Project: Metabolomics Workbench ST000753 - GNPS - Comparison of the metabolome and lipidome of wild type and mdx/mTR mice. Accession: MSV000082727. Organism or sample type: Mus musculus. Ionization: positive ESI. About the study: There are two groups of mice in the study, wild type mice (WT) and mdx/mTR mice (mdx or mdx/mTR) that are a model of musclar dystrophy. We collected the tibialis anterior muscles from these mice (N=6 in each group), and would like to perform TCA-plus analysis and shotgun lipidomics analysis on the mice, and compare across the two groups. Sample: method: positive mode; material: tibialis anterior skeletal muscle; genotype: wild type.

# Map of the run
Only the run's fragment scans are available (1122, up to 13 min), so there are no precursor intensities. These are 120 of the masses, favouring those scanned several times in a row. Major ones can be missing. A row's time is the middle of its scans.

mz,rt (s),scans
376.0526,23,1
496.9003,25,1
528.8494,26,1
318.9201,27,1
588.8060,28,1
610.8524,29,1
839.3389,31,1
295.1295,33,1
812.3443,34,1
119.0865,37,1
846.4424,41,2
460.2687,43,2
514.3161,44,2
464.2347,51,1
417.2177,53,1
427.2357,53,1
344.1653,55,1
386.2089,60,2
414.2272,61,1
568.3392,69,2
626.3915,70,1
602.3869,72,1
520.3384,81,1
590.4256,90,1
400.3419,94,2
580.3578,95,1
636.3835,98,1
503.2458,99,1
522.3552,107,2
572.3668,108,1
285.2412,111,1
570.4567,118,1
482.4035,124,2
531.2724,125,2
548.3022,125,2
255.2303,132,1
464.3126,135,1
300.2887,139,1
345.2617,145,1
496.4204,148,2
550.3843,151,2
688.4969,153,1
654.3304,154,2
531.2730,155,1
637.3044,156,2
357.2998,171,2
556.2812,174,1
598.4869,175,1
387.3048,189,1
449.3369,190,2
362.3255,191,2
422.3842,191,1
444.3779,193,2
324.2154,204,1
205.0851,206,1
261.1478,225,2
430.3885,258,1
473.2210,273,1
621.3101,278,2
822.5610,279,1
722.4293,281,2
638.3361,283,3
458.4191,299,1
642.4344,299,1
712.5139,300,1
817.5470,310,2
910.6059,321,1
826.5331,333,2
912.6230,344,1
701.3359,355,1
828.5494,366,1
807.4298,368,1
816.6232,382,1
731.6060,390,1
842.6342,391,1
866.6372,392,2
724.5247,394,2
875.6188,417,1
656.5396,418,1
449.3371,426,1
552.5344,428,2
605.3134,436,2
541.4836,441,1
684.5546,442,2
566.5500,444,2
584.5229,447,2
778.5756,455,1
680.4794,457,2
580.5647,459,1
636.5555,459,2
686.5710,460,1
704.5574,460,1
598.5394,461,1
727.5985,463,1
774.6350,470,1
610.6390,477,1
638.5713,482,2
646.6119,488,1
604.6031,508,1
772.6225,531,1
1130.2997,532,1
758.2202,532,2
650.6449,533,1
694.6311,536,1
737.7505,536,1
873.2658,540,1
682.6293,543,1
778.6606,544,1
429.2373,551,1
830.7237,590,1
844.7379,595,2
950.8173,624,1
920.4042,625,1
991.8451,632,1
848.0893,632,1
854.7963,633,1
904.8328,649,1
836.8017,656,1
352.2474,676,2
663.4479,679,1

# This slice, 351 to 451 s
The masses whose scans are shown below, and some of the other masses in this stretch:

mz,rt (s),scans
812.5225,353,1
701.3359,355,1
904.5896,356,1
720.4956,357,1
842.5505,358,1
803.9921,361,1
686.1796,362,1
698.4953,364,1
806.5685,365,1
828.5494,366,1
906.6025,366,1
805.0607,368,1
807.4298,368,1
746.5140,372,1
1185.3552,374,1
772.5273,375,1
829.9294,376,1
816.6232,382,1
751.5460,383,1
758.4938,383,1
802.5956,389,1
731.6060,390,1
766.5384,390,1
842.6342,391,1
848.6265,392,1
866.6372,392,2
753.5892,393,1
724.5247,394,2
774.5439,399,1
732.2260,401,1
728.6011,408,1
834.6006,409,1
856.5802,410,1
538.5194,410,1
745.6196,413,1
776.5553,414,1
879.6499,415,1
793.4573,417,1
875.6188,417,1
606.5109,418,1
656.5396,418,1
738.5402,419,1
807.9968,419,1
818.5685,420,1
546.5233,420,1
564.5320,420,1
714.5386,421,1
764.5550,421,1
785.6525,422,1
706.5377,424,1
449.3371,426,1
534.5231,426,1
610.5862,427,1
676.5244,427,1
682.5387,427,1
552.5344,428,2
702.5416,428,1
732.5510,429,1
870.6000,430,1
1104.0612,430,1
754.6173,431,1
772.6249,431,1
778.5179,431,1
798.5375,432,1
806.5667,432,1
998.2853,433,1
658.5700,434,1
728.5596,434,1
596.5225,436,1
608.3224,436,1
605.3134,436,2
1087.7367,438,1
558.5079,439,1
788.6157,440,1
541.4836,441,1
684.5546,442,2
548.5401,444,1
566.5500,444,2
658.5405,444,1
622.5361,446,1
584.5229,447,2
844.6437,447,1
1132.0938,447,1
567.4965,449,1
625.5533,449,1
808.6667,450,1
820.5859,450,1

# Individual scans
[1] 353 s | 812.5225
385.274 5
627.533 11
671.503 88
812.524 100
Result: Ion formula probably C47H75NO8P+. Class: Glycerophospholipids.
Peaks: 385.274 = C25H37O3+ | 627.533 = C41H71O4+ (C6H4NO4P lost) | 671.503 = C45H67O4+ (C2H8NO4P lost) | 812.524 = precursor

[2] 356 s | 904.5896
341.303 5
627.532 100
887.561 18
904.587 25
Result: C47H87NO13P+; most likely C47H83O13P as [M+NH4]+. No structure assigned. Class: Glycerophospholipids.
Peaks: 341.303 = C21H41O3+ | 627.532 = C41H71O4+ | 887.561 = C47H84O13P+ (NH3 lost) | 904.587 = precursor

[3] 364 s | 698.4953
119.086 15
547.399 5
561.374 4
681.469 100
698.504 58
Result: Precursor loses NH3 to 681.469. Low-mass fragments fit 119.086 C9H11+. Ranked ion formulas (unconfirmed): C46H68NO2S+ 0.31.

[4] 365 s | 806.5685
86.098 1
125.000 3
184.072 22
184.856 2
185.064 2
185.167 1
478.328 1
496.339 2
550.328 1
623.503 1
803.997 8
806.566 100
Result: Fragments are those of a phosphatidylcholine. Mass fits PC 38:6, C46H80NO8P, as [M+H]+.
Peaks: 125.000 = C2H6O4P+ | 184.072 = C5H15NO4P+ | 550.328 = C30H49NO6P+ | 806.566 = precursor

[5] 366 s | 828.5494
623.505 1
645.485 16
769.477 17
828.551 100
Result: Comes out with scan 4, and together they fit one molecule, C46H80NO8P, as [M+H]+ there and [M+Na]+ here. So this ion is probably C46H80NNaO8P+.
Peaks: 769.477 = C43H71NaO8P+ (C3H9N lost) | 828.551 = precursor

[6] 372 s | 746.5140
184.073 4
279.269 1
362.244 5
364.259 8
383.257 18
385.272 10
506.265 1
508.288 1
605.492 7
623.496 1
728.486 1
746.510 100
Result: Precursor loses C2H8NO4P to 605.492. Ranked ion formulas (unconfirmed): C43H73NO7P+ 0.16; C41H73NNaO9+ 0.15.

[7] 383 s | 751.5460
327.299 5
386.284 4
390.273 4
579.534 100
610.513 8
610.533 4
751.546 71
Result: Ion formula probably C40H80O10P+.
Peaks: 579.534 = C37H71O4+ (C3H9O6P lost) | 751.546 = precursor

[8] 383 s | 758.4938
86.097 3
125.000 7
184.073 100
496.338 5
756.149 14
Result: Ranked ion formulas (unconfirmed): C38H74NNaO10P+ 0.16; C40H73NO10P+ 0.12.

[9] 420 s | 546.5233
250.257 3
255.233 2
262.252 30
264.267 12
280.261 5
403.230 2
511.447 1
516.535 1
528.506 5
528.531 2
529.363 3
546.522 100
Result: Composition C36H68NO2+; not identified further. Another ion of the same compound would help confirm this.
Peaks: 255.233 = C16H31O2+ | 262.252 = C18H32N+ | 264.267 = C18H34N+ | 546.522 = precursor

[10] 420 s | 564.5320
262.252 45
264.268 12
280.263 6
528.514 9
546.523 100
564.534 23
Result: A weak lead: Cer 36:2;O2, C36H69NO3, [M+H]+.
Peaks: 262.252 = C18H32N+ | 264.268 = C18H34N+ | 280.263 = C18H34NO+ | 528.514 = C36H66NO+ (2 H2O lost) | 546.523 = C36H68NO2+ (H2O lost) | 564.534 = precursor

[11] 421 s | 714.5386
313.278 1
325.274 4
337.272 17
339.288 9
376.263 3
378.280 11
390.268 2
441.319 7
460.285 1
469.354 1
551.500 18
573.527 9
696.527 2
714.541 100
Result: C40H77NO7P+; most likely C40H76NO7P as [M+H]+. No structure assigned. Class: Glycerophospholipids.
Peaks: 325.274 = C20H37O3+ | 337.272 = C21H37O3+ | 339.288 = C21H39O3+ | 378.280 = C26H36NO+ | 551.500 = C35H67O4+ (C5H10NO3P lost) | 696.527 = C40H75NO6P+ (H2O lost) | 714.541 = precursor

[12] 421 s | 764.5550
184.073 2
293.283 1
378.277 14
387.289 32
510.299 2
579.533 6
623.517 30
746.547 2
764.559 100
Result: Composition C44H79NO7P+; not identified further. Class: Glycerophospholipids.
Peaks: 184.073 = C5H15NO4P+ | 387.289 = C25H39O3+ | 510.299 = C27H45NO6P+ | 579.533 = C37H71O4+ (C7H8NO3P lost) | 623.517 = C38H72O4P+ (C6H7NO3 lost) | 746.547 = C44H77NO6P+ (H2O lost) | 764.559 = precursor

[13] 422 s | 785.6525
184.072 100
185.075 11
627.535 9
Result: C45H90N2O6P+; most likely C45H89N2O6P as [M+H]+. No structure assigned. Class: Sphingolipids.
Peaks: 184.072 = C5H15NO4P+

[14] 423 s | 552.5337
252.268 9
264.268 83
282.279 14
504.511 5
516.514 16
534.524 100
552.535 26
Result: Level 3: Cer 18:1;O2/17:0 | C35H69NO3 | [M+H]+.
Peaks: 252.268 = C17H34N+ | 264.268 = C18H34N+ | 282.279 = C18H36NO+ | 504.511 = C34H66NO+ (CH4O2 lost) | 516.514 = C35H66NO+ (2 H2O lost) | 534.524 = C35H68NO2+ (H2O lost) | 552.535 = precursor

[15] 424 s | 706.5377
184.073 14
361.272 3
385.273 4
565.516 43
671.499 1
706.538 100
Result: Composition C38H77NO8P+; not identified further. Class: Glycerophospholipids.
Peaks: 184.073 = C5H15NO4P+ | 361.272 = C23H37O3+ | 565.516 = C36H69O4+ (C2H8NO4P lost) | 706.538 = precursor

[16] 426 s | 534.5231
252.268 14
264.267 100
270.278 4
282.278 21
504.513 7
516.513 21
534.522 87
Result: Comes out with scan 14, and the two masses fit one molecule, C35H69NO3, as [M+H]+ there and [M+H-H2O]+ here. So this ion is probably C35H68NO2+.
Peaks: 252.268 = C17H34N+ | 264.267 = C18H34N+ | 282.278 = C18H36NO+ | 504.513 = C34H66NO+ (CH2O lost) | 516.513 = C35H66NO+ (H2O lost) | 534.522 = precursor

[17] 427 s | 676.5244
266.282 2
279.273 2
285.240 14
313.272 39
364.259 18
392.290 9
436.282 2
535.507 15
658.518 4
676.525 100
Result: C37H75NO7P+; most likely C37H74NO7P as [M+H]+. No structure assigned. Class: Glycerophospholipids.
Peaks: 313.272 = C19H37O3+ | 364.259 = C18H39NO4P+ | 392.290 = C20H43NO4P+ | 436.282 = C21H43NO6P+ | 535.507 = C35H67O3+ (C2H8NO4P lost) | 658.518 = C37H73NO6P+ (H2O lost) | 676.525 = precursor

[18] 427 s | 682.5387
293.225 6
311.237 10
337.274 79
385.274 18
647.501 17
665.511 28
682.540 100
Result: Level 3: DG 18:2_22:6 | C43H68O5 | [M+NH4]+.
Peaks: 293.225 = C22H29+ | 311.237 = C22H31O+ | 337.274 = C21H37O3+ | 385.274 = C25H37O3+ | 647.501 = C43H67O4+ (H2O + NH3 lost) | 665.511 = C43H69O5+ (NH3 lost) | 682.540 = precursor

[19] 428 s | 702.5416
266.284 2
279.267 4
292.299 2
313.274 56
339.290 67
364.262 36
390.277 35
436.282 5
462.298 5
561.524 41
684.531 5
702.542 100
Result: C39H77NO7P+; most likely C39H76NO7P as [M+H]+. No structure assigned. Class: Glycerophospholipids.
Peaks: 279.267 = C19H35O+ | 313.274 = C19H37O3+ | 339.290 = C21H39O3+ | 390.277 = C20H41NO4P+ | 436.282 = C21H43NO6P+ | 462.298 = C23H45NO6P+ | 561.524 = C37H69O3+ (C2H8NO4P lost) | 684.531 = C39H75NO6P+ (H2O lost) | 702.542 = precursor

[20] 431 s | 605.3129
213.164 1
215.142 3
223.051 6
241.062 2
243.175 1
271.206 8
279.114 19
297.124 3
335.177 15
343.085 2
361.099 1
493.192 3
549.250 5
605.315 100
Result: Formula C33H50O6P2, ion [M+H]+. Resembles Bis (2,4-di-tert-butylphenyl) pentaerythritol diphosphite (CC(C)(C)c1ccc(OP2OCC3(CO2)COP(Oc2ccc(C(C)(C)C)cc2C(C)(C)C)OC3)c(C(C)(C)C)c1) but not peak for peak; possibly an isomer.
Peaks: 213.164 = C16H21+ | 215.142 = C15H19O+ | 223.051 = C11H12O3P+ | 243.175 = C17H23O+ | 271.206 = C19H27O+ | 279.114 = C15H20O3P+ | 335.177 = C19H28O3P+ | 605.315 = precursor

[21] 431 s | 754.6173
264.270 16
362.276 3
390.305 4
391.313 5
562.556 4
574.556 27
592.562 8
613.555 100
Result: A weak lead: HexCer 38:2;O2, C44H83NO8, [M+H]+.
Peaks: 264.270 = C18H34N+ | 574.556 = C38H72NO2+ (C6H12O6 lost) | 592.562 = C38H74NO3+ (C6H10O5 lost) | 613.555 = C41H73O3+

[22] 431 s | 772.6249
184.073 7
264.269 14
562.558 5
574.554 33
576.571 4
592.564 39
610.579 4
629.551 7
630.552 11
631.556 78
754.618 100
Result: Lipid HexCer 38:1;O3 (C44H85NO9, [M+H]+); chains and positions are not fixed.
Peaks: 264.269 = C18H34N+ | 562.558 = C37H72NO2+ | 574.554 = C38H72NO2+ (C6H14O7 lost) | 592.564 = C38H74NO3+ (C6H12O6 lost) | 629.551 = C41H73O4+ | 754.618 = C44H84NO8+ (H2O lost)

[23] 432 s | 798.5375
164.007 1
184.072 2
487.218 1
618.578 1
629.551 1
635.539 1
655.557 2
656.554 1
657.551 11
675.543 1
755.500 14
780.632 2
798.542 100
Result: Lipid PE O-40:7 (C45H78NO7P, [M+Na]+); chains and positions are not fixed. Another ion of the same compound would help confirm this.
Peaks: 618.578 = C40H76NO3+ (C5H2NaO4P lost) | 755.500 = C43H73NaO7P+ (C2H5N lost) | 798.542 = precursor

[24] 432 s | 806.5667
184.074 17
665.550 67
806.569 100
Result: Composition C46H81NO8P+; not identified further. Class: Glycerophospholipids.
Peaks: 184.074 = C5H15NO4P+ | 665.550 = C44H73O4+ (C2H8NO4P lost) | 806.569 = precursor

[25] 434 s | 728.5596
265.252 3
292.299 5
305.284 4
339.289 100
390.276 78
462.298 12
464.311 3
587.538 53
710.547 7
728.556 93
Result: A weak lead: PE O-36:3, C41H78NO7P, [M+H]+.
Peaks: 292.299 = C20H38N+ | 339.289 = C21H39O3+ | 462.298 = C23H45NO6P+ | 587.538 = C39H71O3+ (C2H8NO4P lost) | 710.547 = C41H77NO6P+ (H2O lost) | 728.556 = precursor

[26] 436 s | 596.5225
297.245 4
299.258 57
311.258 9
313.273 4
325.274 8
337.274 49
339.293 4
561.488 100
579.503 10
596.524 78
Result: The fragments point to diacylglycerol: DG 15:0_18:2, C36H66O5, [M+NH4]+. Double-bond positions are not determined.
Peaks: 299.258 = C18H35O3+ | 311.258 = C19H35O3+ | 325.274 = C20H37O3+ | 337.274 = C21H37O3+ | 561.488 = C36H65O4+ (H2O + NH3 lost) | 596.524 = precursor

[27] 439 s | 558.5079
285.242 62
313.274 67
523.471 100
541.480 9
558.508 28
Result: The fragments point to diacylglycerol: DG 14:0_16:0, C33H64O5, [M+NH4]+.
Peaks: 285.242 = C17H33O3+ | 313.274 = C19H37O3+ | 523.471 = C33H63O4+ (H2O + NH3 lost) | 541.480 = C33H65O5+ (NH3 lost) | 558.508 = precursor

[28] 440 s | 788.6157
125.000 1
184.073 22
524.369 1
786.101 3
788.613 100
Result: phosphatidylcholine; PC 36:1; C44H86NO8P; [M+H]+.
Peaks: 125.000 = C2H6O4P+ | 184.073 = C5H15NO4P+ | 524.369 = C26H55NO7P+ | 788.613 = precursor

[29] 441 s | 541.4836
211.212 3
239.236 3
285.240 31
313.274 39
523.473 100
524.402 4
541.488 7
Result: Comes out with scan 27, and the two masses fit one molecule, C33H64O5, as [M+NH4]+ there and [M+H]+ here. That would make the ion C33H65O5+.
Peaks: 285.240 = C17H33O3+ | 313.274 = C19H37O3+ | 523.473 = C33H63O4+ (H2O lost)

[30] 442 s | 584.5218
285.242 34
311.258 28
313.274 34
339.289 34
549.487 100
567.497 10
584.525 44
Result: Lipid: DG 32:1 (C35H66O5, [M+NH4]+).
Peaks: 285.242 = C17H33O3+ | 311.258 = C19H35O3+ | 313.274 = C19H37O3+ | 339.289 = C21H39O3+ | 549.487 = C35H65O4+ (H2O + NH3 lost) | 567.497 = C35H67O5+ (NH3 lost) | 584.525 = precursor

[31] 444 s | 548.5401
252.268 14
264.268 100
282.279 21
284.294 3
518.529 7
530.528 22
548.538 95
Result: Composition C36H70NO2+; not identified further. Class: Sphingolipids.
Peaks: 252.268 = C17H34N+ | 264.268 = C18H34N+ | 282.279 = C18H36NO+ | 518.529 = C35H68NO+ (CH2O lost) | 530.528 = C36H68NO+ (H2O lost) | 548.538 = precursor

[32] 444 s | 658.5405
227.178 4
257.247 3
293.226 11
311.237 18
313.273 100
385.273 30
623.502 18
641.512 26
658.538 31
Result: The fragments point to diacylglycerol: DG 16:0_22:6, C41H68O5, [M+NH4]+.
Peaks: 293.226 = C22H29+ | 311.237 = C22H31O+ | 313.273 = C19H37O3+ | 385.273 = C25H37O3+ | 623.502 = C41H67O4+ (H2O + NH3 lost) | 641.512 = C41H69O5+ (NH3 lost) | 658.538 = precursor

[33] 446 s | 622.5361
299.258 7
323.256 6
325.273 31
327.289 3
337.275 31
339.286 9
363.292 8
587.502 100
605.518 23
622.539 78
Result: Ion formula probably C38H72NO5+.
Peaks: 299.258 = C18H35O3+ | 323.256 = C20H35O3+ | 325.273 = C20H37O3+ | 337.275 = C21H37O3+ | 587.502 = C38H67O4+ (H2O + NH3 lost) | 622.539 = precursor

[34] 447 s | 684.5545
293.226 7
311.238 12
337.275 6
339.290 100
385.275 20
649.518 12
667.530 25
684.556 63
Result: Fragments are those of a diacylglycerol. Mass fits DG 18:1_22:6, C43H70O5, as [M+NH4]+.
Peaks: 293.226 = C22H29+ | 311.238 = C22H31O+ | 337.275 = C21H37O3+ | 339.290 = C21H39O3+ | 385.275 = C25H37O3+ | 649.518 = C43H69O4+ (H2O + NH3 lost) | 667.530 = C43H71O5+ (NH3 lost) | 684.556 = precursor

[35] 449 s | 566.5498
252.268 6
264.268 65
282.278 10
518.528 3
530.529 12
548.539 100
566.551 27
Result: ceramide; Cer 18:1;O2/18:0; C36H71NO3; [M+H]+.
Peaks: 252.268 = C17H34N+ | 264.268 = C18H34N+ | 282.278 = C18H36NO+ | 530.529 = C36H68NO+ (2 H2O lost) | 548.539 = C36H70NO2+ (H2O lost) | 566.551 = precursor

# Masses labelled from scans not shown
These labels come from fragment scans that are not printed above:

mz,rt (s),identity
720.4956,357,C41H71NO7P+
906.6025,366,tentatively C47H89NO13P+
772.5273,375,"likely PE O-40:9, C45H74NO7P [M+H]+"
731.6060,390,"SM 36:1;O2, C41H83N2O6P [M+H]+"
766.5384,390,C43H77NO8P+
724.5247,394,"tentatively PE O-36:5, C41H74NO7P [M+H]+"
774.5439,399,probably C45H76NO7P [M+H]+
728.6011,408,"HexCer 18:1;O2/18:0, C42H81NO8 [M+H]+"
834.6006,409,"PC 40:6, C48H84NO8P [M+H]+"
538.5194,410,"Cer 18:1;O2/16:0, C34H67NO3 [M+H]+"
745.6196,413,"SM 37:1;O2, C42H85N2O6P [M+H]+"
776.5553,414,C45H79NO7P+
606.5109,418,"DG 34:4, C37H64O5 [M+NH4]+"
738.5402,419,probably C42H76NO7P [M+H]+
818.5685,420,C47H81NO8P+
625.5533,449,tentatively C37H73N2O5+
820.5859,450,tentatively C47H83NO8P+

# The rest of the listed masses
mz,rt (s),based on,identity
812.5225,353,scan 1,tentatively C47H75NO8P+
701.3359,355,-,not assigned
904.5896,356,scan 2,probably C47H83O13P [M+NH4]+
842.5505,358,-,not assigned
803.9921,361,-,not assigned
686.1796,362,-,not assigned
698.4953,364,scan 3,not assigned
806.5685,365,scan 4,"PC 38:6, C46H80NO8P [M+H]+"
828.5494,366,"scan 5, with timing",probably [M+Na]+ of the molecule that gives 806.5685 (PC 38:6)
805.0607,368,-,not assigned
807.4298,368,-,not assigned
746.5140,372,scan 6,not assigned
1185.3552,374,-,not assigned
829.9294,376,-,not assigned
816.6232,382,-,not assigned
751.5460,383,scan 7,tentatively C40H80O10P+
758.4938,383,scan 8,not assigned
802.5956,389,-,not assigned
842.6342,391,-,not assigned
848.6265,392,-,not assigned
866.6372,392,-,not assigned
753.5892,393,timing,probably [M+Na]+ of the molecule that gives 731.6060 (SM 36:1;O2)
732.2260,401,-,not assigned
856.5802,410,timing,probably [M+Na]+ of the molecule that gives 834.6006 (PC 40:6)
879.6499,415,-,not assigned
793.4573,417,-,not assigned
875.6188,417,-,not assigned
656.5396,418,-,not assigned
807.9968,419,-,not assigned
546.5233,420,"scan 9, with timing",probably [M+H-H2O]+ of the molecule that gives 564.5320 (tentatively Cer 36:2;O2)
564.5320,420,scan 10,"tentatively Cer 36:2;O2, C36H69NO3 [M+H]+"
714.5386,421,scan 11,probably C40H76NO7P [M+H]+
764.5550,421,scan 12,C44H79NO7P+
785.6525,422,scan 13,probably C45H89N2O6P [M+H]+
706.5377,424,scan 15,C38H77NO8P+
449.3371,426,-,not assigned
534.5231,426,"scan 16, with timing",probably [M+H-H2O]+ of the molecule that gives 552.5344 (Cer 18:1;O2/17:0)
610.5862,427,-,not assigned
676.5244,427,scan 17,probably C37H74NO7P [M+H]+
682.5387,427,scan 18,"DG 18:2_22:6, C43H68O5 [M+NH4]+"
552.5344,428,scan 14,"Cer 18:1;O2/17:0, C35H69NO3 [M+H]+"
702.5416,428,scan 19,probably C39H76NO7P [M+H]+
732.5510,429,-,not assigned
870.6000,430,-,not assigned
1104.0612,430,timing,probably [2M+H]+ of the molecule that gives 552.5344 (Cer 18:1;O2/17:0)
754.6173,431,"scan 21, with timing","tentatively HexCer 38:2;O2, C44H83NO8 [M+H]+, though it may just be [M+H-H2O]+ of the molecule that gives 772.6249 (HexCer 38:1;O3)"
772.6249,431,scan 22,"HexCer 38:1;O3, C44H85NO9 [M+H]+"
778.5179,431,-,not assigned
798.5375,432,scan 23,"likely PE O-40:7, C45H78NO7P [M+Na]+"
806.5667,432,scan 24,C46H81NO8P+
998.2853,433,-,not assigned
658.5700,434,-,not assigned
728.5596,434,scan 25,"tentatively PE O-36:3, C41H78NO7P [M+H]+"
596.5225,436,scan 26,"DG 15:0_18:2, C36H66O5 [M+NH4]+"
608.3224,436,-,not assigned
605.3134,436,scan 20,"tentatively Bis (2,4-di-tert-butylphenyl) pentaerythritol diphosphite or an isomer, C33H50O6P2 [M+H]+, usually a lab contaminant"
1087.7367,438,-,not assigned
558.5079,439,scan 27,"DG 14:0_16:0, C33H64O5 [M+NH4]+"
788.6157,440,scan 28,"PC 36:1, C44H86NO8P [M+H]+"
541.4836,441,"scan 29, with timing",probably [M+H]+ of the molecule that gives 558.5079 (DG 14:0_16:0)
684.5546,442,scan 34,"DG 18:1_22:6, C43H70O5 [M+NH4]+"
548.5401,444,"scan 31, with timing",probably [M+H-H2O]+ of the molecule that gives 566.5500 (Cer 18:1;O2/18:0)
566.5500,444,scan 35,"Cer 18:1;O2/18:0, C36H71NO3 [M+H]+"
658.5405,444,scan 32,"DG 16:0_22:6, C41H68O5 [M+NH4]+"
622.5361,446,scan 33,tentatively C38H72NO5+
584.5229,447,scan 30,"DG 32:1, C35H66O5 [M+NH4]+"
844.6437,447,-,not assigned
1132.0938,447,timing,probably [2M+H]+ of the molecule that gives 566.5500 (Cer 18:1;O2/18:0)
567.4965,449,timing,probably [M+H]+ of the molecule that gives 584.5229 (DG 32:1)
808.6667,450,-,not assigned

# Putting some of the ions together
- At 365 s, 2 masses probably come from one molecule, PC 38:6 (C46H80NO8P): 806.5685 [M+H]+ and 828.5494 [M+Na]+.
- At 390 s, 2 masses probably come from one molecule, SM 36:1;O2 (C41H83N2O6P): 731.6060 [M+H]+ and 753.5892 [M+Na]+.
- At 409 s, 2 masses probably come from one molecule, PC 40:6 (C48H84NO8P): 834.6006 [M+H]+ and 856.5802 [M+Na]+.
- At 420 s, 2 masses probably come from one molecule, tentatively Cer 36:2;O2 (C36H69NO3): 564.5320 [M+H]+ and 546.5233 [M+H-H2O]+.
- At 428 s, 3 masses probably come from one molecule, Cer 18:1;O2/17:0 (C35H69NO3): 552.5344 [M+H]+, 534.5231 [M+H-H2O]+ and 1104.0612 [2M+H]+.
- At 439 s, 2 masses probably come from one molecule, DG 14:0_16:0 (C33H64O5): 558.5079 [M+NH4]+ and 541.4836 [M+H]+.
- At 444 s, 3 masses probably come from one molecule, Cer 18:1;O2/18:0 (C36H71NO3): 566.5500 [M+H]+, 548.5401 [M+H-H2O]+ and 1132.0938 [2M+H]+.
- At 447 s, 2 masses probably come from one molecule, DG 32:1 (C35H66O5): 584.5229 [M+NH4]+ and 567.4965 [M+H]+.